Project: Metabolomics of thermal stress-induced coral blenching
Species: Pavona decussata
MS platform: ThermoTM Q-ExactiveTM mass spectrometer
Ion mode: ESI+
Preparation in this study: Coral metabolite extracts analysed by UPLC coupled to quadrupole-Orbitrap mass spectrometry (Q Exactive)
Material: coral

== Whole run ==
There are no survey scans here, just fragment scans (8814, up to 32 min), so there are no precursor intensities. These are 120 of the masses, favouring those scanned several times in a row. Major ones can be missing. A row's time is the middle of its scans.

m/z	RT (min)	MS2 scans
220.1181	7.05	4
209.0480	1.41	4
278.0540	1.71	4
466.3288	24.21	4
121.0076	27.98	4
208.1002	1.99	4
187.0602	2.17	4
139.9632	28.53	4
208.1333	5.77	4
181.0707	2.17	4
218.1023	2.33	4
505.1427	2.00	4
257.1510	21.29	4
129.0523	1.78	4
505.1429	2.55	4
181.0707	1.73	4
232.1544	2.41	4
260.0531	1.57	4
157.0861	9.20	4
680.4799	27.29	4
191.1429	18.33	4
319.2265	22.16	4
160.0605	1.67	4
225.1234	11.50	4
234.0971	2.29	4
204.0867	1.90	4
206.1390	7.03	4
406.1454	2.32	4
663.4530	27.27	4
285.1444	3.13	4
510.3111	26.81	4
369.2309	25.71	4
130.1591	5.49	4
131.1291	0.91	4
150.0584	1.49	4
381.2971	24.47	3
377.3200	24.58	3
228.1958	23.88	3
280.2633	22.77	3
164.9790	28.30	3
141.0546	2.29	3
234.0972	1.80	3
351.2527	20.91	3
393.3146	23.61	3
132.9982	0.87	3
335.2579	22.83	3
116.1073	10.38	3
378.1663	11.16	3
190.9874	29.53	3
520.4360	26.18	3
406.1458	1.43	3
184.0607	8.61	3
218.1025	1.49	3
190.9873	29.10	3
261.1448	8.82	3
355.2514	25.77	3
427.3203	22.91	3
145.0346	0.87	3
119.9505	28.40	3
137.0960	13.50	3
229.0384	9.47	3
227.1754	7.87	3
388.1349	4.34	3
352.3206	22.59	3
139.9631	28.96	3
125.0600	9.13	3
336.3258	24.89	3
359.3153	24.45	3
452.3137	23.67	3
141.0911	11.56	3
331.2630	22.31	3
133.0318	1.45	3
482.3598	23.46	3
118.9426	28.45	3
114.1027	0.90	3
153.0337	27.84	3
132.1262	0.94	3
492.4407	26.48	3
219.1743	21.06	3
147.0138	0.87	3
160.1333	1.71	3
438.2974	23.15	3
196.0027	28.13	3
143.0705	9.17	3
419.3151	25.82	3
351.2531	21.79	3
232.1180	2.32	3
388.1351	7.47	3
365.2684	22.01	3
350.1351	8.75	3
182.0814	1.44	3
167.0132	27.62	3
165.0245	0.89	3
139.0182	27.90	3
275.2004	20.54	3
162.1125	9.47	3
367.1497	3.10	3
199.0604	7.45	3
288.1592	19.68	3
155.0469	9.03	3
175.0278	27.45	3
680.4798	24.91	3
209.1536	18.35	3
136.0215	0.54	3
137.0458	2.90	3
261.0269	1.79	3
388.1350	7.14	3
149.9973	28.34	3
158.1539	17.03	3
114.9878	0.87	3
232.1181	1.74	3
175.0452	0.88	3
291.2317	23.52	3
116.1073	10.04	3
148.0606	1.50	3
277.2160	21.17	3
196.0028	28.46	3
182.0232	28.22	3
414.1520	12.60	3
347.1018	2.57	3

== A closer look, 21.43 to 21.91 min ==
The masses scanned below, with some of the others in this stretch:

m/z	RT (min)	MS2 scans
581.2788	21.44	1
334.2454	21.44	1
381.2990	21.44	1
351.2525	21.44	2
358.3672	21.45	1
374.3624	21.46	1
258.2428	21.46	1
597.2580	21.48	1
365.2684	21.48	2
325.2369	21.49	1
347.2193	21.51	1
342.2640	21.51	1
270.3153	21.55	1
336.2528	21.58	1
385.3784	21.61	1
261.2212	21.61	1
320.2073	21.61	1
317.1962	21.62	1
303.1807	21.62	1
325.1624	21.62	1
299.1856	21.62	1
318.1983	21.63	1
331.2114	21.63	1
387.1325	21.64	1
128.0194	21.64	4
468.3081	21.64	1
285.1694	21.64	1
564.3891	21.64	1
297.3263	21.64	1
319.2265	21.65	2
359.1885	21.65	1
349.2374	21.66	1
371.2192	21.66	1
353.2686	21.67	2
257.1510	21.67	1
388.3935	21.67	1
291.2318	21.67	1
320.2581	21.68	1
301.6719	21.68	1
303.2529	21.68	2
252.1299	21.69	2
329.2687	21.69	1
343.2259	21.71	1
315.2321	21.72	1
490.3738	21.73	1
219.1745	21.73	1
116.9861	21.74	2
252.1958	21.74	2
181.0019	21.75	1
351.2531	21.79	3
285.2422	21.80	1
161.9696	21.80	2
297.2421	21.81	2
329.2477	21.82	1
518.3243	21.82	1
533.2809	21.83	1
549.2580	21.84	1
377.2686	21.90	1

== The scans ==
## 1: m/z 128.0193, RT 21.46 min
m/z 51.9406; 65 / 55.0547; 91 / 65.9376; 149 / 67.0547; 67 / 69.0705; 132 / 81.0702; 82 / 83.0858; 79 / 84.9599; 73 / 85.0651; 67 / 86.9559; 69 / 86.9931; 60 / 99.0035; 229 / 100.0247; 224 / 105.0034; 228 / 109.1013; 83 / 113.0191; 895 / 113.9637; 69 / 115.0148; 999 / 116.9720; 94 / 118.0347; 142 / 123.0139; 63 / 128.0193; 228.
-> Precursor loses CO to 100.0247. Formula: undetermined. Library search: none.

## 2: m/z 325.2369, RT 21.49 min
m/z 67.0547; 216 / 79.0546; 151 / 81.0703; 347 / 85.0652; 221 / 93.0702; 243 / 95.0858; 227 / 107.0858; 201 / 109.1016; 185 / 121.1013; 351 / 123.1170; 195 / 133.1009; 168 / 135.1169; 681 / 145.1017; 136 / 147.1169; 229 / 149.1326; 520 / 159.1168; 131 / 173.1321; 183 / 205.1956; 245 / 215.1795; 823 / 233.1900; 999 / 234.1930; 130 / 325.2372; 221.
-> Likely the lipid MG 16:3 (C19H32O4, [M+H]+).
Fragment ions: 67.0547 C5H7+ | 79.0546 C6H7+ | 81.0703 C6H9+ | 85.0652 C5H9O+ | 93.0702 C7H9+ | 95.0858 C7H11+ | 107.0858 C8H11+ | 109.1016 C8H13+ | 121.1013 C9H13+ | 123.1170 C9H15+ | 133.1009 C10H13+ | 135.1169 C10H15+ | 145.1017 C11H13+ | 147.1169 C11H15+ | 149.1326 C11H17+ | 159.1168 C12H15+ | 173.1321 C13H17+ | 205.1956 C15H25+ | 215.1795 C16H23+ | 233.1900 C16H25O+ | 325.2372 precursor

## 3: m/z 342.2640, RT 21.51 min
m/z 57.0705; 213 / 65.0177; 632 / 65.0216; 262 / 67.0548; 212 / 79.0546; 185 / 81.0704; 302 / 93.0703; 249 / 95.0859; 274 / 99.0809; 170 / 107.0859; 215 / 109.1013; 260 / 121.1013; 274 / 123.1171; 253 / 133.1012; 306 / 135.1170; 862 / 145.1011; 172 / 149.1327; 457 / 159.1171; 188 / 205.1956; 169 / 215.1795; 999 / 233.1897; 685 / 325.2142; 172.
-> Elutes with scan 2, and together they fit one molecule, C19H32O4, as [M+H]+ there and [M+NH4]+ here. The ion is then C19H36NO4+.
Fragment ions: 57.0705 C4H9+ | 67.0548 C5H7+ | 79.0546 C6H7+ | 81.0704 C6H9+ | 93.0703 C7H9+ | 95.0859 C7H11+ | 99.0809 C6H11O+ | 107.0859 C8H11+ | 109.1013 C8H13+ | 121.1013 C9H13+ | 123.1171 C9H15+ | 133.1012 C10H13+ | 135.1170 C10H15+ | 145.1011 C11H13+ | 149.1327 C11H17+ | 159.1171 C12H15+ | 205.1956 C15H25+ | 215.1795 C16H23+ | 233.1897 C16H25O+

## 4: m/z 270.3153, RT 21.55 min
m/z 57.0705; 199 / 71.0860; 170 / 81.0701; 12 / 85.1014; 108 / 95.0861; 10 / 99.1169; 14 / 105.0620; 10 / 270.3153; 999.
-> Ion formula C18H40N+; adduct and structure open. Likely class: Organonitrogen compounds.
Fragment ions: 57.0705 C4H9+ | 71.0860 C5H11+ | 85.1014 C6H13+ | 99.1169 C7H15+ | 270.3153 precursor

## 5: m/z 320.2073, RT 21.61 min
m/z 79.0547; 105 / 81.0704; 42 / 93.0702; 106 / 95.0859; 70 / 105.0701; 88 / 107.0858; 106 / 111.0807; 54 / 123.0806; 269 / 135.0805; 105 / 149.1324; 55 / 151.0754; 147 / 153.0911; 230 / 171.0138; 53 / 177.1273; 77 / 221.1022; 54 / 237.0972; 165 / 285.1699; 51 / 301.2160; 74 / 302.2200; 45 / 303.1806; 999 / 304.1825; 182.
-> Ion formula probably C15H30NO6+. This spectrum alone may not be enough to confirm it.
Fragment ions: 79.0547 C6H7+ | 81.0704 C6H9+ | 93.0702 C7H9+ | 95.0859 C7H11+ | 105.0701 C8H9+ | 107.0858 C8H11+ | 111.0807 C7H11O+ | 123.0806 C8H11O+ | 135.0805 C9H11O+ | 149.1324 C11H17+ | 151.0754 C9H11O2+ | 153.0911 C9H13O2+ | 177.1273 C12H17O+ | 221.1022 C9H17O6+ | 285.1699 C15H25O5+ | 303.1806 C15H27O6+

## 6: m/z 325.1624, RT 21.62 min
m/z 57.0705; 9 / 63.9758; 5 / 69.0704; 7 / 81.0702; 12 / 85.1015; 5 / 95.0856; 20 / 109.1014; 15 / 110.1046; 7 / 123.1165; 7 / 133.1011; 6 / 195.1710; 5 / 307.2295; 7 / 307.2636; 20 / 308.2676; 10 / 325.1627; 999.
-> Ion formula probably C15H26NaO6+. This spectrum alone may not be enough to confirm it.
Fragment ions: 57.0705 C4H9+ | 69.0704 C5H9+ | 81.0702 C6H9+ | 85.1015 C6H13+ | 95.0856 C7H11+ | 109.1014 C8H13+ | 123.1165 C9H15+ | 133.1011 C10H13+ | 325.1627 precursor

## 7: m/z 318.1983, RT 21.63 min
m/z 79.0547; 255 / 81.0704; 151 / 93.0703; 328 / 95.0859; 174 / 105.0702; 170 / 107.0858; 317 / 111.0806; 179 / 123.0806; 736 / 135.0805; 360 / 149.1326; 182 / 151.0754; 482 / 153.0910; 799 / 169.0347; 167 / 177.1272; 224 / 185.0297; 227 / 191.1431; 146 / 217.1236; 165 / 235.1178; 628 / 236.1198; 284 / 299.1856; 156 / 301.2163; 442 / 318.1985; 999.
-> Small ions: 149.1326 C11H17+, 111.0806 C7H11O+, 107.0858 C8H11+, 105.0702 C8H9+, 95.0859 C7H11+, 93.0703 C7H9+, 81.0704 C6H9+, 79.0547 C6H7+. Formula: undetermined. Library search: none.

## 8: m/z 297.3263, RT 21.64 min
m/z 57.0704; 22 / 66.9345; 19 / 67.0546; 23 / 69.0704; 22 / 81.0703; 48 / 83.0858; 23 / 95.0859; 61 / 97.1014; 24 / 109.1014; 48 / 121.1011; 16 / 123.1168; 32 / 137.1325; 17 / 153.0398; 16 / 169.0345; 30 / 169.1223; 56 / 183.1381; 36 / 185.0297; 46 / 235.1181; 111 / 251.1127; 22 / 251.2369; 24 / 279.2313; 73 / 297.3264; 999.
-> Small ions: 97.1014 C7H13+, 95.0859 C7H11+, 83.0858 C6H11+, 81.0703 C6H9+, 69.0704 C5H9+, 67.0546 C5H7+, 57.0704 C4H9+. Formula: undetermined. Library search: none.

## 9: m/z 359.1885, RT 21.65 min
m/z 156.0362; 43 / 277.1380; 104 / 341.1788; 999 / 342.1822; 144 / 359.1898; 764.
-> Precursor loses H2O to 341.1788. Tentative formulas, best first: C19H24FN4O2+ 0.27. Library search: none.

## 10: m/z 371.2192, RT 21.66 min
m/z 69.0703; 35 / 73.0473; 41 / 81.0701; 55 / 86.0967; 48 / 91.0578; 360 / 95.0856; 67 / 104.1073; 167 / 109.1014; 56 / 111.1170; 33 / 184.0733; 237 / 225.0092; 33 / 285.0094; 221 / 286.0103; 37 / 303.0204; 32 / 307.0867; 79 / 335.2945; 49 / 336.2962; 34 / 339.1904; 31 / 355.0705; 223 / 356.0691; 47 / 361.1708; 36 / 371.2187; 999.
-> Small ions: 111.1170 C8H15+, 109.1014 C8H13+, 104.1073 C5H14NO+, 95.0856 C7H11+, 86.0967 C5H12N+, 81.0701 C6H9+, 69.0703 C5H9+. Possible markers: 104.1073 (choline). Formula: undetermined. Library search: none.

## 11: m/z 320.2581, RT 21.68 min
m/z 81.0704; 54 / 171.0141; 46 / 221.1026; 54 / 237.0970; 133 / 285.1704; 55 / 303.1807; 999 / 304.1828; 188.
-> Ion formula probably C20H34NO2+. This spectrum alone may not be enough to confirm it. Some main peaks are unassigned, so the spectrum may be mixed.

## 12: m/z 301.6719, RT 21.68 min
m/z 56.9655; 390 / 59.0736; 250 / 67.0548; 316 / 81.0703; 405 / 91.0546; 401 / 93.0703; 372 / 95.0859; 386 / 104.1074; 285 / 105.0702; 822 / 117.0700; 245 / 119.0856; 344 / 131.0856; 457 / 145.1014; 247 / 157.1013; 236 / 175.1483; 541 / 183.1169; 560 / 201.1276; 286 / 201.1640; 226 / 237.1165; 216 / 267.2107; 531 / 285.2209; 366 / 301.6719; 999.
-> Small ions: 95.0859 C7H11+, 93.0703 C7H9+, 91.0546 C7H7+, 81.0703 C6H9+, 67.0548 C5H7+. Possible markers: 91.0546 (benzyl or tropylium). Formula: undetermined. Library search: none.

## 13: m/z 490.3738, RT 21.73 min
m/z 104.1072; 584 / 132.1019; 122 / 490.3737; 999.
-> Ion formula C26H52NO7+; adduct and structure open.
Fragment ions: 104.1072 C5H14NO+ | 132.1019 C6H14NO2+ | 490.3737 precursor

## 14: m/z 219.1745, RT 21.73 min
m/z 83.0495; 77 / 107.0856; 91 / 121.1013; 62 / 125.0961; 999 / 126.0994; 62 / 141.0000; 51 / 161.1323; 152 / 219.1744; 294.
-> Ion C15H23O+, likely [M+H]+ of C15H22O; structure open.
Ranked candidates for C15H22O [M+H]+: Curlone, C=C1C=CC(C(C)CC(=O)C=C(C)C)CC1 (27%) | other (73%)
Fragment ions: 83.0495 C5H7O+ | 107.0856 C8H11+ | 121.1013 C9H13+ | 125.0961 C8H13O+ | 161.1323 C12H17+ | 219.1744 precursor

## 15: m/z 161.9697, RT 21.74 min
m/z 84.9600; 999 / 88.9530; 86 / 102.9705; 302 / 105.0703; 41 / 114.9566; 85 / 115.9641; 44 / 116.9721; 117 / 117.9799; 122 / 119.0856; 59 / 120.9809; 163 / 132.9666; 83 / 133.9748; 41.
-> Likely inorganic or metal-containing ion.

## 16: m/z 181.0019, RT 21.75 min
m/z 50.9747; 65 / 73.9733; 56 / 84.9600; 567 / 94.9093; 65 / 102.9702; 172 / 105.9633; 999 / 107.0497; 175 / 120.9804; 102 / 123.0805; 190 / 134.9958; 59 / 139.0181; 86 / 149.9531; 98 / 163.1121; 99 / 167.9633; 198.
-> Likely inorganic or metal-containing ion.

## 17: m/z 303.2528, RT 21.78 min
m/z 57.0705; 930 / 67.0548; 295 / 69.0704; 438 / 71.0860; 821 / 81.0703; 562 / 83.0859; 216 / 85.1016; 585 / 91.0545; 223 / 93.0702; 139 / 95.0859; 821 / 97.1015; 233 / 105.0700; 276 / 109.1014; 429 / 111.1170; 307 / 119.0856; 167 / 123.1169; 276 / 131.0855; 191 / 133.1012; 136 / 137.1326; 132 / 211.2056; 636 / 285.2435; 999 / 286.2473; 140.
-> Ion formula C17H35O4+; adduct and structure open. Likely class: Glycerolipids.
Fragment ions: 57.0705 C4H9+ | 67.0548 C5H7+ | 69.0704 C5H9+ | 71.0860 C5H11+ | 81.0703 C6H9+ | 83.0859 C6H11+ | 85.1016 C6H13+ | 91.0545 C7H7+ | 93.0702 C7H9+ | 95.0859 C7H11+ | 97.1015 C7H13+ | 105.0700 C8H9+ | 109.1014 C8H13+ | 111.1170 C8H15+ | 119.0856 C9H11+ | 123.1169 C9H15+ | 131.0855 C10H11+ | 133.1012 C10H13+ | 137.1326 C10H17+ | 211.2056 C14H27O+ | 285.2435 C17H33O3+

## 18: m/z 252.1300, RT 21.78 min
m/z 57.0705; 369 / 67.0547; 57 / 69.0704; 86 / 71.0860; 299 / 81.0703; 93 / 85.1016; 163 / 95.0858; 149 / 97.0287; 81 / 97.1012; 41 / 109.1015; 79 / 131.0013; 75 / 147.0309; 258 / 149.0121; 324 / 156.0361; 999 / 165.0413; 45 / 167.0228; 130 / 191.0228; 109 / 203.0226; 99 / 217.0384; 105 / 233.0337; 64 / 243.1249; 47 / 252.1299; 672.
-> Formula: undetermined. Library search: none.

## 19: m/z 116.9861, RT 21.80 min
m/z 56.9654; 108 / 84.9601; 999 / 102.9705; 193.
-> Likely inorganic or metal-containing ion.

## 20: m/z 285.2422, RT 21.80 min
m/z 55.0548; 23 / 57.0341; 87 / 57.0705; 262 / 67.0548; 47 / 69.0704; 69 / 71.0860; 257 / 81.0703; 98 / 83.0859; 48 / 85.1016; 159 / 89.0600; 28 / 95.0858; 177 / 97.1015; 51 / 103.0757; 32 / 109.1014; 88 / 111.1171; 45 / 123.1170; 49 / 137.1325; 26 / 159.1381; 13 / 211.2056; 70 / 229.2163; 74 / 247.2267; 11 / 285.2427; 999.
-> Ion formula C17H33O3+; adduct and structure open. Likely class: Glycerolipids.
Fragment ions: 55.0548 C4H7+ | 57.0341 C3H5O+ | 57.0705 C4H9+ | 67.0548 C5H7+ | 69.0704 C5H9+ | 71.0860 C5H11+ | 81.0703 C6H9+ | 83.0859 C6H11+ | 85.1016 C6H13+ | 95.0858 C7H11+ | 97.1015 C7H13+ | 103.0757 C5H11O2+ | 109.1014 C8H13+ | 111.1171 C8H15+ | 123.1170 C9H15+ | 137.1325 C10H17+ | 159.1381 C9H19O2+ | 211.2056 C14H27O+ | 229.2163 C14H29O2+ | 247.2267 C14H31O3+ | 285.2427 precursor

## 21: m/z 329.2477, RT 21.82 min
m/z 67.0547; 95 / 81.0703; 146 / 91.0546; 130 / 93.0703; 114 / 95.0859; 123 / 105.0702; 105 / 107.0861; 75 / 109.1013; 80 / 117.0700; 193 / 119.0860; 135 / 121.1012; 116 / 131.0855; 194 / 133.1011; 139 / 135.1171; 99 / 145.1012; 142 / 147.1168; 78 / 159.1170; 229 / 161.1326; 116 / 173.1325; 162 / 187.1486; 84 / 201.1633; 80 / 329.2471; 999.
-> Ion formula C22H33O2+; adduct and structure open.
Fragment ions: 67.0547 C5H7+ | 81.0703 C6H9+ | 91.0546 C7H7+ | 93.0703 C7H9+ | 95.0859 C7H11+ | 105.0702 C8H9+ | 107.0861 C8H11+ | 109.1013 C8H13+ | 117.0700 C9H9+ | 119.0860 C9H11+ | 121.1012 C9H13+ | 131.0855 C10H11+ | 133.1011 C10H13+ | 135.1171 C10H15+ | 145.1012 C11H13+ | 147.1168 C11H15+ | 159.1170 C12H15+ | 161.1326 C12H17+ | 173.1325 C13H17+ | 187.1486 C14H19+ | 201.1633 C15H21+ | 329.2471 precursor

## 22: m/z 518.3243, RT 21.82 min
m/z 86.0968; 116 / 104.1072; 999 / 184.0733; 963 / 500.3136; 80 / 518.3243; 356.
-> lysophosphatidylcholine; LPC 18:3; C26H48NO7P; [M+H]+. The chain is known only by its carbons and double bonds.
Fragment ions: 86.0968 C5H12N+ | 104.1072 C5H14NO+ | 184.0733 C5H15NO4P+ | 500.3136 C26H47NO6P+ | 518.3243 precursor

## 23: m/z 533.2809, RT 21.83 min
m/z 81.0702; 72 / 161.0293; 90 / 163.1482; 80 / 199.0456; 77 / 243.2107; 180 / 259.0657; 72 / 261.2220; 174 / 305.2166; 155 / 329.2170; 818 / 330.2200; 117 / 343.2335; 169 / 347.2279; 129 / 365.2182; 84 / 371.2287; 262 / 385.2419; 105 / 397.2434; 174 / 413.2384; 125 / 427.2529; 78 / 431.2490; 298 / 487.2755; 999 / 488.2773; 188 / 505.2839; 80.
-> Precursor loses CH2O2 to 487.2755, C6H10O5 to 371.2287. Small ions: 163.1482 C12H19+, 81.0702 C6H9+. Tentative formulas, best first: C25H46N2O6PS+ 0.15. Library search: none.

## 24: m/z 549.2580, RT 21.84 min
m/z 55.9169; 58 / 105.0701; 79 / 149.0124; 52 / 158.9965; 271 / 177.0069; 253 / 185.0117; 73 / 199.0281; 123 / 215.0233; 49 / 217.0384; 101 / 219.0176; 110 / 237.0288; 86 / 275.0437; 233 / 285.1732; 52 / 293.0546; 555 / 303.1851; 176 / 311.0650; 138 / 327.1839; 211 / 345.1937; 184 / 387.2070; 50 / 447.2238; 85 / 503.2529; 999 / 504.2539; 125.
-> Precursor loses CH2O2 to 503.2529. Small ions: 105.0701 C8H9+. Formula: undetermined. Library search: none.

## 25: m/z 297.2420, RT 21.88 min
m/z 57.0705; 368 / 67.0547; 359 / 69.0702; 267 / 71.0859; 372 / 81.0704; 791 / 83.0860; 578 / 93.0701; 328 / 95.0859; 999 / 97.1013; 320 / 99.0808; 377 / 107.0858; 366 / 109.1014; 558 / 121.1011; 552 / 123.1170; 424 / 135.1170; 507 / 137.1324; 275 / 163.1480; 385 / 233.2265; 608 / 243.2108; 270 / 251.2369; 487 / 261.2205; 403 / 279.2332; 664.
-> Ion formula C18H33O3+; adduct and structure open.
Fragment ions: 57.0705 C4H9+ | 67.0547 C5H7+ | 69.0702 C5H9+ | 71.0859 C5H11+ | 81.0704 C6H9+ | 83.0860 C6H11+ | 93.0701 C7H9+ | 95.0859 C7H11+ | 97.1013 C7H13+ | 99.0808 C6H11O+ | 107.0858 C8H11+ | 109.1014 C8H13+ | 121.1011 C9H13+ | 123.1170 C9H15+ | 135.1170 C10H15+ | 137.1324 C10H17+ | 163.1480 C12H19+ | 233.2265 C17H29+ | 243.2108 C18H27+ | 251.2369 C17H31O+ | 279.2332 C18H31O2+

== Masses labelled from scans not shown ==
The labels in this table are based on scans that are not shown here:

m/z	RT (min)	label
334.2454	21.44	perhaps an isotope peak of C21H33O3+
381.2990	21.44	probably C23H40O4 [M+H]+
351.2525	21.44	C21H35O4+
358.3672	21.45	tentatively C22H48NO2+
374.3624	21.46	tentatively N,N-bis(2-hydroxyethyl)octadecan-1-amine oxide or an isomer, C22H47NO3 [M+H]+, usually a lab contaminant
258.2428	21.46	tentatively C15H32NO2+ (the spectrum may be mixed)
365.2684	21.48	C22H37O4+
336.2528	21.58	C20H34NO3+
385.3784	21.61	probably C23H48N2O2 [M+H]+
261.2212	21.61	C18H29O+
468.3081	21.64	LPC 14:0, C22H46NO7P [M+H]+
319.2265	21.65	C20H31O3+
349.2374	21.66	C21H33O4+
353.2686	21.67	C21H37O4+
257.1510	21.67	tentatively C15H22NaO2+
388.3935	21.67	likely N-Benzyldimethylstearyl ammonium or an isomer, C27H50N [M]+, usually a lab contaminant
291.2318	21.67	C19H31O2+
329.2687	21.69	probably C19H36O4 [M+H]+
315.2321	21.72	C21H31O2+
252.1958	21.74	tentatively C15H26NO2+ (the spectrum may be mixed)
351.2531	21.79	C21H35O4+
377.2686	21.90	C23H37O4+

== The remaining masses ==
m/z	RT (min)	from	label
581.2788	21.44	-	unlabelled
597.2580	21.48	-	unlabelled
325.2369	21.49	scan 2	likely MG 16:3, C19H32O4 [M+H]+
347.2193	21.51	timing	probably [M+Na]+ of the molecule that gives 325.2369 (likely MG 16:3)
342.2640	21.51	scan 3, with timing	probably [M+NH4]+ of the molecule that gives 325.2369 (likely MG 16:3)
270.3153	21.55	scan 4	C18H40N+
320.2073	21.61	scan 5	tentatively C15H30NO6+
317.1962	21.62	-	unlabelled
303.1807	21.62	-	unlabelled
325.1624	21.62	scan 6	tentatively C15H26NaO6+
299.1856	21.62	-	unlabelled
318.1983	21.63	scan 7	unlabelled
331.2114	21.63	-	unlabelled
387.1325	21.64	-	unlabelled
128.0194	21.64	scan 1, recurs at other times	unlabelled (perhaps background, or a peak's tail)
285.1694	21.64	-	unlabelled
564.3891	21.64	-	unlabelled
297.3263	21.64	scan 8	unlabelled
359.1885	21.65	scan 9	unlabelled
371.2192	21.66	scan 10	unlabelled
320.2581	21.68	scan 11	tentatively C20H34NO2+ (the spectrum may be mixed)
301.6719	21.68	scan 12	unlabelled
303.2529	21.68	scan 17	C17H35O4+
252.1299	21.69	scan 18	unlabelled
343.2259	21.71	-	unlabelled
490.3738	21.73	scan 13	C26H52NO7+
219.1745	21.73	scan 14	probably C15H22O [M+H]+
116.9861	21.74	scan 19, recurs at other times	probably an inorganic or metal-containing ion (perhaps background, or a peak's tail)
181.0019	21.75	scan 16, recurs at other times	probably an inorganic or metal-containing ion (perhaps background, or a peak's tail)
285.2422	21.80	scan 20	C17H33O3+
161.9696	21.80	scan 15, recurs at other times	probably an inorganic or metal-containing ion (perhaps background, or a peak's tail)
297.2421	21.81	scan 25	C18H33O3+
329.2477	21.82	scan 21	C22H33O2+
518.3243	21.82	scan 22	LPC 18:3, C26H48NO7P [M+H]+
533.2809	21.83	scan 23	unlabelled
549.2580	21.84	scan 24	unlabelled

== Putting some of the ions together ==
- At 21.49 min, 3 masses probably come from one molecule, likely MG 16:3 (C19H32O4): 325.2369 [M+H]+, 347.2193 [M+Na]+ and 342.2640 [M+NH4]+.